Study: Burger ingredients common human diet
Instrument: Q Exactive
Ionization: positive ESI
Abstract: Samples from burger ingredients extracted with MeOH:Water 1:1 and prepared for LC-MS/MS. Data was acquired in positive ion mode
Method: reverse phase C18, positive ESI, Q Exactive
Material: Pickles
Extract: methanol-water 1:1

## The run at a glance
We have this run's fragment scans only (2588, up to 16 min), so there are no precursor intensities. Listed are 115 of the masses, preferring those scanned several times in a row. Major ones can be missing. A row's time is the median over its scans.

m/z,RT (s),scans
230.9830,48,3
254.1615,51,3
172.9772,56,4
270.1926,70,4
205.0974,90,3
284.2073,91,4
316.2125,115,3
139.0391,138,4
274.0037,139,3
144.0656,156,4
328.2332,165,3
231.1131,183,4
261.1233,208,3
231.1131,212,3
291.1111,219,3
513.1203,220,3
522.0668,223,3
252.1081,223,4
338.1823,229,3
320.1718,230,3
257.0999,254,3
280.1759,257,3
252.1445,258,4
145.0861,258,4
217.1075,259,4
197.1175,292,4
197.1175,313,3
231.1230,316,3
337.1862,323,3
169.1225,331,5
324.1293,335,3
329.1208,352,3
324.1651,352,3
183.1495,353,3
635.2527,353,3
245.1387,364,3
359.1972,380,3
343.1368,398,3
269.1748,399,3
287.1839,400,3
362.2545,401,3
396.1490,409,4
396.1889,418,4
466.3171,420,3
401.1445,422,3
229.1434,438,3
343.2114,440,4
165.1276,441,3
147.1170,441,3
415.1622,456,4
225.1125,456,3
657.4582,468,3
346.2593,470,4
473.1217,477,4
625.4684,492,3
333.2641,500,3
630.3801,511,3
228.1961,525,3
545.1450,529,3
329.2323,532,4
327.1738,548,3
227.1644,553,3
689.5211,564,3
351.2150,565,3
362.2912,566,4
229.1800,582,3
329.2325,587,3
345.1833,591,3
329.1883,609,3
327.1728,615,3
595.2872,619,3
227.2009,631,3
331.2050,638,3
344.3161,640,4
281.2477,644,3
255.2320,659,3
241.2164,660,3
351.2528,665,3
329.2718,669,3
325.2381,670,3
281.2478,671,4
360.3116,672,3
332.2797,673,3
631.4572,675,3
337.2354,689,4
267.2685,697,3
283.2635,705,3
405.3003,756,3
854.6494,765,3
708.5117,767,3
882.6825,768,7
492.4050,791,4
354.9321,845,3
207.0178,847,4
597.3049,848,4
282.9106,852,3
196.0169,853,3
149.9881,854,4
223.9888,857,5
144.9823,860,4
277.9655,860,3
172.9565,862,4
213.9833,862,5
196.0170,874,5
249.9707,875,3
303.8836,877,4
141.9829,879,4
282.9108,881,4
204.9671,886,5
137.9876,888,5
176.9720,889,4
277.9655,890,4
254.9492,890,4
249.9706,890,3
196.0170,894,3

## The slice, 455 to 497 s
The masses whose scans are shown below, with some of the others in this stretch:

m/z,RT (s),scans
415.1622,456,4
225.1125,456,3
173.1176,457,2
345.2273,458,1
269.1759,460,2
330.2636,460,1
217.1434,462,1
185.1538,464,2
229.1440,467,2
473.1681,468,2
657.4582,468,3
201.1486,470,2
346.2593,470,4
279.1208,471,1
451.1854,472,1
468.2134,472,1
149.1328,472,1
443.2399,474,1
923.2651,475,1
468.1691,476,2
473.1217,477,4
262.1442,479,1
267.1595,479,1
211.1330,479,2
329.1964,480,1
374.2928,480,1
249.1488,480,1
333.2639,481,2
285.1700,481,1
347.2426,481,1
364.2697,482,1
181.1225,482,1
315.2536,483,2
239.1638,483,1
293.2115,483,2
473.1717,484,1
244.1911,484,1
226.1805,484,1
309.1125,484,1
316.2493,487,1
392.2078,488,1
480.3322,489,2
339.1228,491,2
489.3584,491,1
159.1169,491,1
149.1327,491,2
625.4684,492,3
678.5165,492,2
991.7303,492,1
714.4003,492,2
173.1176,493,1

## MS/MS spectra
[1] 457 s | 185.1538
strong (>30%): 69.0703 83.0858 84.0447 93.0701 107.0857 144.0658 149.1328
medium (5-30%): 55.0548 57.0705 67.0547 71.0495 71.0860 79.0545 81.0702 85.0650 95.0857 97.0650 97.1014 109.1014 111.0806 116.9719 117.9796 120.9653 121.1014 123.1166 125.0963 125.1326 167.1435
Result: Likely delta-Undecalactone, CCCCCCC1CCCC(=O)O1 or a close isomer (C11H20O2, [M+H]+). (p = 0.79).
Peak formulas, by exact mass: 55.0548: C4H7+ (loss of C7H14O2) | 57.0705: C4H9+ (loss of C7H12O2) | 67.0547: C5H7+ (loss of C6H14O2) | 69.0703: C5H9+ (loss of C6H12O2) | 71.0495: C4H7O+ (loss of C7H14O) | 71.0860: C5H11+ (loss of C6H10O2) | 79.0545: C6H7+ | 81.0702: C6H9+ (loss of C5H12O2) | 83.0858: C6H11+ (loss of C5H10O2) | 85.0650: C5H9O+ (loss of C6H12O) | 93.0701: C7H9+ | 95.0857: C7H11+ (loss of C4H10O2) | 97.0650: C6H9O+ (loss of C5H12O) | 97.1014: C7H13+ (loss of C4H8O2) | 107.0857: C8H11+ | 109.1014: C8H13+ (loss of C3H8O2) | 111.0806: C7H11O+ (loss of C4H10O) | 123.1166: C9H15+ (loss of C2H6O2) | 125.0963: C8H13O+ (loss of C3H8O) | 125.1326: C9H17+ (loss of C2H4O2) | 149.1328: C11H17+ (loss of 2 H2O) | 167.1435: C11H19O+ (loss of H2O)
Chance of each structure: 0.31 delta-Undecalactone, CCCCCCC1CCCC(=O)O1 as [M+H]+ | 0.06 11-hydroxyundecanoic acid, O=C(O)CCCCCCCCCCO as [M+H-H2O]+ | 0.04 CCCCCCC1(C)CCC(=O)O1 as [M+H]+ | 0.59 none of these

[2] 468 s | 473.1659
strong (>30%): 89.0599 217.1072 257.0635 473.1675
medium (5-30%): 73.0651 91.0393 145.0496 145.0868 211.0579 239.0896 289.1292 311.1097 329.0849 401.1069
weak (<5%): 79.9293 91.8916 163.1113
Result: By mass alone: 145.0868 C7H13O3+, 91.0393 C3H7O3+, 89.0599 C4H9O2+, 73.0651 C4H9O+. Possible markers: 89.0599 (polyethylene glycol unit).

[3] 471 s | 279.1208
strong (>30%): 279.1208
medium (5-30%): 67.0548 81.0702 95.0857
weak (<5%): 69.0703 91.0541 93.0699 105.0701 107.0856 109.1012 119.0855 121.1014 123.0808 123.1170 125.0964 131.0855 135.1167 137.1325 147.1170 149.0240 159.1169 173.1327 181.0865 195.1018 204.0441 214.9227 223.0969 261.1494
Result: The ion is C13H20NaO5+. Another ion of the same compound would help confirm this. (p = 0.93).
Peak formulas, by exact mass: 67.0548: C5H7+ | 69.0703: C5H9+ | 81.0702: C6H9+ (loss of C7H11NaO5) | 91.0541: C7H7+ (loss of C6H13NaO5) | 93.0699: C7H9+ (loss of C6H11NaO5) | 95.0857: C7H11+ (loss of C6H9NaO5) | 105.0701: C8H9+ (loss of C5H11NaO5) | 107.0856: C8H11+ (loss of C5H9NaO5) | 109.1012: C8H13+ (loss of C5H7NaO5) | 119.0855: C9H11+ (loss of C4H9NaO5) | 123.0808: C8H11O+ (loss of C5H9NaO4) | 123.1170: C9H15+ (loss of C4H5NaO5) | 125.0964: C8H13O+ (loss of C5H7NaO4) | 131.0855: C10H11+ | 137.1325: C10H17+ (loss of C3H3NaO5) | 147.1170: C11H15+ (loss of C2H5NaO5) | 149.0240: C8H5O3+ | 159.1169: C12H15+ | 181.0865: C10H13O3+ (loss of C3H7NaO2) | 195.1018: C11H15O3+ (loss of C2H5NaO2) | 223.0969: C12H15O4+ | 279.1208: precursor

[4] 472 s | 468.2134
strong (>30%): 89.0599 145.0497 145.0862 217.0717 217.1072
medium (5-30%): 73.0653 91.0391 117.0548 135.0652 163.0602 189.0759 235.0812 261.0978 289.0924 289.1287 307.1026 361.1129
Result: By mass alone: 145.0862 C7H13O3+, 145.0497 C6H9O4+, 117.0548 C5H9O3+, 91.0391 C3H7O3+, 89.0599 C4H9O2+, 73.0653 C4H9O+. Possible markers: 89.0599 (polyethylene glycol unit). Candidate ion formulas, none certain: C21H36NNaO7P+, score 0.32.

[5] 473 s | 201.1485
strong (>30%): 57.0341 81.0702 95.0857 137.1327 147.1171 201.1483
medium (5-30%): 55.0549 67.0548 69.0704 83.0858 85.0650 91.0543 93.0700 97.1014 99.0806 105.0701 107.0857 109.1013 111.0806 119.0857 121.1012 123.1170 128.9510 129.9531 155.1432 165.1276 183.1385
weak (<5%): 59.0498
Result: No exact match. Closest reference: FA 12:2;O2 ([M+H]+ 229.1434), shifted by -27.9949 (-CO). That gives C11H20O3 ([M+H]+). The formula is firmer than the structure.
Peak formulas, by exact mass: 55.0549: C4H7+ (loss of C7H14O3) | 57.0341: C3H5O+ (loss of C8H16O2) | 67.0548: C5H7+ (loss of C6H14O3) | 69.0704: C5H9+ (loss of C6H12O3) | 81.0702: C6H9+ (loss of C5H12O3) | 83.0858: C6H11+ (loss of C5H10O3) | 85.0650: C5H9O+ (loss of C6H12O2) | 91.0543: C7H7+ | 93.0700: C7H9+ | 95.0857: C7H11+ (loss of C4H10O3) | 99.0806: C6H11O+ (loss of C5H10O2) | 105.0701: C8H9+ | 107.0857: C8H11+ | 109.1013: C8H13+ (loss of C3H8O3) | 119.0857: C9H11+ | 123.1170: C9H15+ (loss of C2H6O3) | 137.1327: C10H17+ (loss of CH2O2 + H2O) | 147.1171: C11H15+ (loss of 3 H2O) | 155.1432: C10H19O+ (loss of CH2O2) | 165.1276: C11H17O+ (loss of 2 H2O) | 183.1385: C11H19O2+ (loss of H2O) | 201.1483: precursor

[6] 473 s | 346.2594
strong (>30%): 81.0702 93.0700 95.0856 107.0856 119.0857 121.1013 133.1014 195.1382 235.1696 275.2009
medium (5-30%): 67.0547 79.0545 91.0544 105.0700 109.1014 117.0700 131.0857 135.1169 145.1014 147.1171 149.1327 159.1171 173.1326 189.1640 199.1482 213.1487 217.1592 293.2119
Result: A weak lead: FA 18:2;O3, C18H32O5, [M+NH4]+. (p = 0.53).
Peak formulas, by exact mass: 67.0547: C5H7+ | 79.0545: C6H7+ | 81.0702: C6H9+ | 91.0544: C7H7+ | 93.0700: C7H9+ | 95.0856: C7H11+ | 105.0700: C8H9+ | 107.0856: C8H11+ | 109.1014: C8H13+ | 117.0700: C9H9+ | 119.0857: C9H11+ | 131.0857: C10H11+ | 145.1014: C11H13+ | 147.1171: C11H15+ | 149.1327: C11H17+ | 159.1171: C12H15+ | 173.1326: C13H17+ | 189.1640: C14H21+ | 199.1482: C15H19+ | 213.1487: C12H21O3+ (loss of C6H15NO2) | 217.1592: C15H21O+ | 235.1696: C15H23O2+ | 275.2009: C18H27O2+ | 293.2119: C18H29O3+ (loss of 2 H2O + NH3)

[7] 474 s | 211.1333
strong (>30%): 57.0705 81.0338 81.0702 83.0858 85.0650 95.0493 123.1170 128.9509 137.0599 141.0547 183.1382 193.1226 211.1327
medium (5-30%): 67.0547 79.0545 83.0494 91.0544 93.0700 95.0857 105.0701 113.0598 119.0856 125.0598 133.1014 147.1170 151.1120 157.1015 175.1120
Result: The ion is C12H19O3+. A better scan would help confirm this. (p = 0.97).
Peak formulas, by exact mass: 57.0705: C4H9+ (loss of C8H10O3) | 67.0547: C5H7+ (loss of C7H12O3) | 79.0545: C6H7+ (loss of C6H12O3) | 81.0338: C5H5O+ (loss of C7H14O2) | 81.0702: C6H9+ (loss of C6H10O3) | 83.0494: C5H7O+ (loss of C7H12O2) | 83.0858: C6H11+ (loss of C6H8O3) | 85.0650: C5H9O+ (loss of C7H10O2) | 91.0544: C7H7+ (loss of C5H12O3) | 93.0700: C7H9+ (loss of C5H10O3) | 95.0493: C6H7O+ (loss of C6H12O2) | 95.0857: C7H11+ (loss of C5H8O3) | 105.0701: C8H9+ (loss of C4H10O3) | 113.0598: C6H9O2+ (loss of C6H10O) | 119.0856: C9H11+ (loss of C3H8O3) | 123.1170: C9H15+ (loss of C3H4O3) | 125.0598: C7H9O2+ (loss of C5H10O) | 137.0599: C8H9O2+ (loss of C4H10O) | 141.0547: C7H9O3+ (loss of C5H10) | 147.1170: C11H15+ (loss of CH2O2 + H2O) | 151.1120: C10H15O+ (loss of C2H4O2) | 157.1015: C12H13+ (loss of 3 H2O) | 175.1120: C12H15O+ (loss of 2 H2O) | 183.1382: C11H19O2+ (loss of CO) | 193.1226: C12H17O2+ (loss of H2O) | 211.1327: precursor

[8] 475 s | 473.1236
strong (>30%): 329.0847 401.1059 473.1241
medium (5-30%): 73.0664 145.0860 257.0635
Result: By mass alone: 145.0860 C7H13O3+. Candidate ion formulas, none certain: C22H26NaO8S+, score 0.34.

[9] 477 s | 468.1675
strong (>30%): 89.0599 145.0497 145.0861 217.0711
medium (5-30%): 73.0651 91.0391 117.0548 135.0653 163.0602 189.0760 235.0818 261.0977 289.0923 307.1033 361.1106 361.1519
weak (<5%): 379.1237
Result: By mass alone: 145.0861 C7H13O3+, 145.0497 C6H9O4+, 117.0548 C5H9O3+, 91.0391 C3H7O3+, 89.0599 C4H9O2+, 73.0651 C4H9O+. Possible markers: 89.0599 (polyethylene glycol unit).

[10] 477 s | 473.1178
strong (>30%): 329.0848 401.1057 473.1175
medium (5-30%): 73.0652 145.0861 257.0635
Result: By mass alone: 145.0861 C7H13O3+, 73.0652 C4H9O+.

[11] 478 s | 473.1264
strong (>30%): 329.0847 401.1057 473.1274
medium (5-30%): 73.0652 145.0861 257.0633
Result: Candidate ion formulas, none certain: C18H26NaO13+, score 0.79; C16H29N2O10S2+, score 0.13. The first would be C18H26O13 as [M+Na]+. Assuming C18H26NaO13+: fragment formulas: 401.1057 C15H22NaO11+, 329.0847 C12H18NaO9+, 257.0633 C9H14NaO7+, 145.0861 C7H13O3+, 73.0652 C4H9O+.

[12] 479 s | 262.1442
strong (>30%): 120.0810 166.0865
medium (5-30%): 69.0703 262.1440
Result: Likely formula C15H19NO3 ([M+H]+, ion C15H20NO3+). (p = 0.77).
Peak formulas, by exact mass: 69.0703: C5H9+ (loss of C10H11NO3) | 120.0810: C8H10N+ (loss of C7H10O3) | 166.0865: C9H12NO2+ (loss of C6H8O) | 262.1440: precursor

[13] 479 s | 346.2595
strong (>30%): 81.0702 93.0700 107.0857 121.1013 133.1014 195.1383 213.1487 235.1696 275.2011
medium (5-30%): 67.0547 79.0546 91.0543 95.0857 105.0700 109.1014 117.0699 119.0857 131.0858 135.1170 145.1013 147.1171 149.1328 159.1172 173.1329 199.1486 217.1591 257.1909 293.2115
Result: A weak lead: FA 18:2;O3, C18H32O5, [M+NH4]+. (p = 0.53).
Peak formulas, by exact mass: 67.0547: C5H7+ | 79.0546: C6H7+ | 81.0702: C6H9+ | 91.0543: C7H7+ | 93.0700: C7H9+ | 95.0857: C7H11+ | 105.0700: C8H9+ | 107.0857: C8H11+ | 109.1014: C8H13+ | 117.0699: C9H9+ | 119.0857: C9H11+ | 131.0858: C10H11+ | 145.1013: C11H13+ | 147.1171: C11H15+ | 149.1328: C11H17+ | 159.1172: C12H15+ | 173.1329: C13H17+ | 199.1486: C15H19+ | 213.1487: C12H21O3+ (loss of C6H15NO2) | 217.1591: C15H21O+ | 235.1696: C15H23O2+ | 257.1909: C18H25O+ | 275.2011: C18H27O2+ | 293.2115: C18H29O3+ (loss of 2 H2O + NH3)

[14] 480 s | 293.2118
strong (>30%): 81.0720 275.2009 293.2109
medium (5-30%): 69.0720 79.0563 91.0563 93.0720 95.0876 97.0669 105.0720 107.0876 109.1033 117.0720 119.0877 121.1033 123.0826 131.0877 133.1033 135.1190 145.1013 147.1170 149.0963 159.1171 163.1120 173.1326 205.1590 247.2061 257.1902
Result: The ion is C18H29O3+. Some main peaks are unassigned, so the spectrum may be mixed.

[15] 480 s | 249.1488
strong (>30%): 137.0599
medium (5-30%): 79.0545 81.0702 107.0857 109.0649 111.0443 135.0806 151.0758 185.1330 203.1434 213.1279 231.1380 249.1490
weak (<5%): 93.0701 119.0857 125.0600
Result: The ion is C15H21O3+. (p = 1.00).
Peak formulas, by exact mass: 79.0545: C6H7+ (loss of C9H14O3) | 81.0702: C6H9+ (loss of C9H12O3) | 93.0701: C7H9+ (loss of C8H12O3) | 107.0857: C8H11+ (loss of C7H10O3) | 109.0649: C7H9O+ (loss of C8H12O2) | 111.0443: C6H7O2+ (loss of C9H14O) | 119.0857: C9H11+ (loss of C6H10O3) | 125.0600: C7H9O2+ (loss of C8H12O) | 135.0806: C9H11O+ (loss of C6H10O2) | 137.0599: C8H9O2+ (loss of C7H12O) | 151.0758: C9H11O2+ (loss of C6H10O) | 185.1330: C14H17+ (loss of CH2O2 + H2O) | 203.1434: C14H19O+ (loss of CH2O2) | 213.1279: C15H17O+ (loss of 2 H2O) | 231.1380: C15H19O2+ (loss of H2O) | 249.1490: precursor

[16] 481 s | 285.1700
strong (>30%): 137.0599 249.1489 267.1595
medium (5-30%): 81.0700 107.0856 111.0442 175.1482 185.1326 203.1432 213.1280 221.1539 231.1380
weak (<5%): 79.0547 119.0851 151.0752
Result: The ion is C15H25O5+. (p = 1.00).
Peak formulas, by exact mass: 79.0547: C6H7+ | 81.0700: C6H9+ | 107.0856: C8H11+ (loss of C7H14O5) | 111.0442: C6H7O2+ (loss of C9H18O3) | 119.0851: C9H11+ (loss of C6H14O5) | 137.0599: C8H9O2+ (loss of C7H16O3) | 151.0752: C9H11O2+ (loss of C6H14O3) | 175.1482: C13H19+ (loss of C2H6O5) | 185.1326: C14H17+ | 203.1432: C14H19O+ | 213.1280: C15H17O+ | 221.1539: C14H21O2+ (loss of CH2O2 + H2O) | 231.1380: C15H19O2+ (loss of 3 H2O) | 249.1489: C15H21O3+ (loss of 2 H2O) | 267.1595: C15H23O4+ (loss of H2O)

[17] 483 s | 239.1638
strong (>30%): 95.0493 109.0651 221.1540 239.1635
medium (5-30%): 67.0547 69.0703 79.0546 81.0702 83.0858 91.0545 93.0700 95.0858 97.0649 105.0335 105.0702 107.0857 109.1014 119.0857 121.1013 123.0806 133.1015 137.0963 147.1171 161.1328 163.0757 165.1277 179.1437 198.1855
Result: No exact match. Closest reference: FA 18:2;O3 ([M+H-2H2O]+ 293.2111), shifted by -54.0470 (-C4H6). That gives C14H23O3+. Treat the relationship as a lead only.
Peak formulas, by exact mass: 67.0547: C5H7+ (loss of C9H16O3) | 69.0703: C5H9+ (loss of C9H14O3) | 79.0546: C6H7+ (loss of C8H16O3) | 81.0702: C6H9+ (loss of C8H14O3) | 83.0858: C6H11+ (loss of C8H12O3) | 91.0545: C7H7+ (loss of C7H16O3) | 93.0700: C7H9+ (loss of C7H14O3) | 95.0493: C6H7O+ (loss of C8H16O2) | 95.0858: C7H11+ (loss of C7H12O3) | 97.0649: C6H9O+ (loss of C8H14O2) | 105.0702: C8H9+ (loss of C6H14O3) | 107.0857: C8H11+ (loss of C6H12O3) | 109.0651: C7H9O+ (loss of C7H14O2) | 109.1014: C8H13+ (loss of C6H10O3) | 119.0857: C9H11+ (loss of C5H12O3) | 123.0806: C8H11O+ (loss of C6H12O2) | 137.0963: C9H13O+ (loss of C5H10O2) | 147.1171: C11H15+ (loss of C3H8O3) | 161.1328: C12H17+ (loss of C2H6O3) | 221.1540: C14H21O2+ (loss of H2O) | 239.1635: precursor

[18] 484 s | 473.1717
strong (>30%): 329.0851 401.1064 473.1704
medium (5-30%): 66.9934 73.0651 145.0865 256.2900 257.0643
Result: By mass alone: 145.0865 C7H13O3+, 73.0651 C4H9O+. Candidate ion formulas, none certain: C22H30N2NaO6S+, score 0.14.

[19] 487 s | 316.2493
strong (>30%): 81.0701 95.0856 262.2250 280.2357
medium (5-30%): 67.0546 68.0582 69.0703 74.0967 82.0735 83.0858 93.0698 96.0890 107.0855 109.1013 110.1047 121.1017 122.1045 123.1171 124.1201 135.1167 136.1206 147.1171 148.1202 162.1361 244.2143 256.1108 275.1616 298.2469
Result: By mass alone: 123.1171 C9H15+, 109.1013 C8H13+, 107.0855 C8H11+, 95.0856 C7H11+, 93.0698 C7H9+, 83.0858 C6H11+, 81.0701 C6H9+, 74.0967 C4H12N+, 69.0703 C5H9+, 67.0546 C5H7+.

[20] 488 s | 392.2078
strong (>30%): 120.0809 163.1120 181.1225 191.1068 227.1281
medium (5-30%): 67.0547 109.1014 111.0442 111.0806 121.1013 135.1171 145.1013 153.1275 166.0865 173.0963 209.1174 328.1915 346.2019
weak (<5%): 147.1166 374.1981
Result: Likely formula C21H29NO6 ([M+H]+, ion C21H30NO6+). (p = 0.99).
Peak formulas, by exact mass: 67.0547: C5H7+ | 109.1014: C8H13+ | 111.0442: C6H7O2+ | 111.0806: C7H11O+ | 120.0809: C8H10N+ | 145.1013: C11H13+ | 147.1166: C11H15+ | 153.1275: C10H17O+ | 163.1120: C11H15O+ | 166.0865: C9H12NO2+ | 173.0963: C12H13O+ | 181.1225: C11H17O2+ | 191.1068: C12H15O2+ | 209.1174: C12H17O3+ (loss of C9H13NO3) | 227.1281: C12H19O4+ (loss of C9H11NO2) | 328.1915: C20H26NO3+ (loss of CH2O2 + H2O) | 346.2019: C20H28NO4+ (loss of CH2O2) | 374.1981: C21H28NO5+ (loss of H2O)
Chance of each structure for C21H29NO6 [M+H]+: 0.12 O=C(O)CCCCCCCC(=O)CCC(=O)NC(Cc1ccccc1)C(=O)O (in silico) | 0.88 none of these

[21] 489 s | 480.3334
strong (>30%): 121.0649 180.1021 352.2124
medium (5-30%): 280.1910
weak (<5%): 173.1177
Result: The ion is C27H46NO6+. (p = 0.99).
Peak formulas, by exact mass: 121.0649: C8H9O+ | 173.1177: C9H17O3+ | 180.1021: C10H14NO2+ | 280.1910: C16H26NO3+ | 352.2124: C19H30NO5+ (loss of C8H16O)

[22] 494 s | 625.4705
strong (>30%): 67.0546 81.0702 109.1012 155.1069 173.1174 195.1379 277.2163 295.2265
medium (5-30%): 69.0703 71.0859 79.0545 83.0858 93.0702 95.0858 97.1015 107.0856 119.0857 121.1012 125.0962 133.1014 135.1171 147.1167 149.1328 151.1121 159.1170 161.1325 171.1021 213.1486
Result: The ion is C36H65O8+. A better scan would help confirm this. (p = 0.93).
Peak formulas, by exact mass: 67.0546: C5H7+ | 69.0703: C5H9+ | 71.0859: C5H11+ | 79.0545: C6H7+ | 81.0702: C6H9+ | 83.0858: C6H11+ | 93.0702: C7H9+ | 95.0858: C7H11+ | 97.1015: C7H13+ | 107.0856: C8H11+ | 109.1012: C8H13+ | 119.0857: C9H11+ | 125.0962: C8H13O+ | 147.1167: C11H15+ | 149.1328: C11H17+ | 151.1121: C10H15O+ | 155.1069: C9H15O2+ | 159.1170: C12H15+ | 161.1325: C12H17+ | 171.1021: C9H15O3+ | 173.1174: C9H17O3+ | 195.1379: C12H19O2+ | 213.1486: C12H21O3+ | 277.2163: C18H29O2+ | 295.2265: C18H31O3+

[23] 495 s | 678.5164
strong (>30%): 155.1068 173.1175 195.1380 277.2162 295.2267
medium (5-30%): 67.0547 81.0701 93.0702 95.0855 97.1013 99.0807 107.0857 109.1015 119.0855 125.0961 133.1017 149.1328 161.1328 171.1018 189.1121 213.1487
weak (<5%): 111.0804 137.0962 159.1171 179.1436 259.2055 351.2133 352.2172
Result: Ion formula probably C36H72NO10+. (p = 0.66).
Peak formulas, by exact mass: 67.0547: C5H7+ | 81.0701: C6H9+ | 93.0702: C7H9+ | 95.0855: C7H11+ | 97.1013: C7H13+ | 99.0807: C6H11O+ | 107.0857: C8H11+ | 109.1015: C8H13+ | 111.0804: C7H11O+ | 119.0855: C9H11+ | 125.0961: C8H13O+ | 137.0962: C9H13O+ | 149.1328: C11H17+ | 155.1068: C9H15O2+ | 159.1171: C12H15+ | 161.1328: C12H17+ | 171.1018: C9H15O3+ | 173.1175: C9H17O3+ | 179.1436: C12H19O+ | 189.1121: C9H17O4+ | 195.1380: C12H19O2+ | 213.1487: C12H21O3+ | 259.2055: C18H27O+ | 277.2162: C18H29O2+ | 295.2267: C18H31O3+

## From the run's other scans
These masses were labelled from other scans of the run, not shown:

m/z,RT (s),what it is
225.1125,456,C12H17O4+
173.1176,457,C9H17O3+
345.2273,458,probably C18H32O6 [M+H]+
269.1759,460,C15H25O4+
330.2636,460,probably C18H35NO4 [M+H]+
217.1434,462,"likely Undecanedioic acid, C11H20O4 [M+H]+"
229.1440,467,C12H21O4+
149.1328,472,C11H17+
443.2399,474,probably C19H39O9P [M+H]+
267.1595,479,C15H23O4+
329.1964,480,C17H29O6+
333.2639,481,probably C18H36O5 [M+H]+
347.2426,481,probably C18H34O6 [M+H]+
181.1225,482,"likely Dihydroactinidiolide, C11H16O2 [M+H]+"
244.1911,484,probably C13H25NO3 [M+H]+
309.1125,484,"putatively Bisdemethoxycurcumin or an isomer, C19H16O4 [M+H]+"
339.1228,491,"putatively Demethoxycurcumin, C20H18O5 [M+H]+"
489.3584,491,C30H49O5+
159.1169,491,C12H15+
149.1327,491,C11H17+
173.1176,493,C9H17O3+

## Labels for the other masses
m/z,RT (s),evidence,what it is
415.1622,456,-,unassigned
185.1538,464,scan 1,"likely delta-Undecalactone or an isomer, C11H20O2 [M+H]+"
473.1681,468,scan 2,unassigned
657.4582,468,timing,probably [2M+H]+ of the molecule that gives 346.2593 (tentatively FA 18:2;O3)
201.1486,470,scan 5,probably C11H20O3 [M+H]+
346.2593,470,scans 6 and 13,"tentatively FA 18:2;O3, C18H32O5 [M+NH4]+"
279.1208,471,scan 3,probably C13H20NaO5+
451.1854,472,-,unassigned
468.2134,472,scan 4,unassigned
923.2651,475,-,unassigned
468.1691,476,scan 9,unassigned
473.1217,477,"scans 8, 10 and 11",unassigned
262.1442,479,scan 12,probably C15H19NO3 [M+H]+
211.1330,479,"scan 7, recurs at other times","probably C12H19O3+ (perhaps background, or a peak's tail)"
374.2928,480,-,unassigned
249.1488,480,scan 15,C15H21O3+
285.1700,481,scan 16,C15H25O5+
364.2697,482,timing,probably [M+NH4]+ of the molecule that gives 347.2426 (C18H34O6)
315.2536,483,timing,probably [M+H-H2O]+ of the molecule that gives 333.2639 (C18H36O5)
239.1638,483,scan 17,C14H23O3+
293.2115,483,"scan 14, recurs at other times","probably C18H29O3+ (the spectrum may be mixed) (perhaps background, or a peak's tail)"
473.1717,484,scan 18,unassigned
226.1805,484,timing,probably [M+H-H2O]+ of the molecule that gives 244.1911 (C13H25NO3)
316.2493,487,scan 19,unassigned
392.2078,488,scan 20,probably C21H29NO6 [M+H]+
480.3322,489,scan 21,C27H46NO6+
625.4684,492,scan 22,probably C36H65O8+
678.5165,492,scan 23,tentatively C36H72NO10+
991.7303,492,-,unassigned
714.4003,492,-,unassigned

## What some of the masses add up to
- At 470 s, 2 masses probably come from one molecule, tentatively FA 18:2;O3 (C18H32O5): 346.2593 [M+NH4]+ and 657.4582 [2M+H]+.
- At 481 s, 2 masses probably come from one molecule, C18H36O5: 333.2639 [M+H]+ and 315.2536 [M+H-H2O]+.
- At 481 s, 2 masses probably come from one molecule, C18H34O6: 347.2426 [M+H]+ and 364.2697 [M+NH4]+.
- At 484 s, 2 masses probably come from one molecule, C13H25NO3: 244.1911 [M+H]+ and 226.1805 [M+H-H2O]+.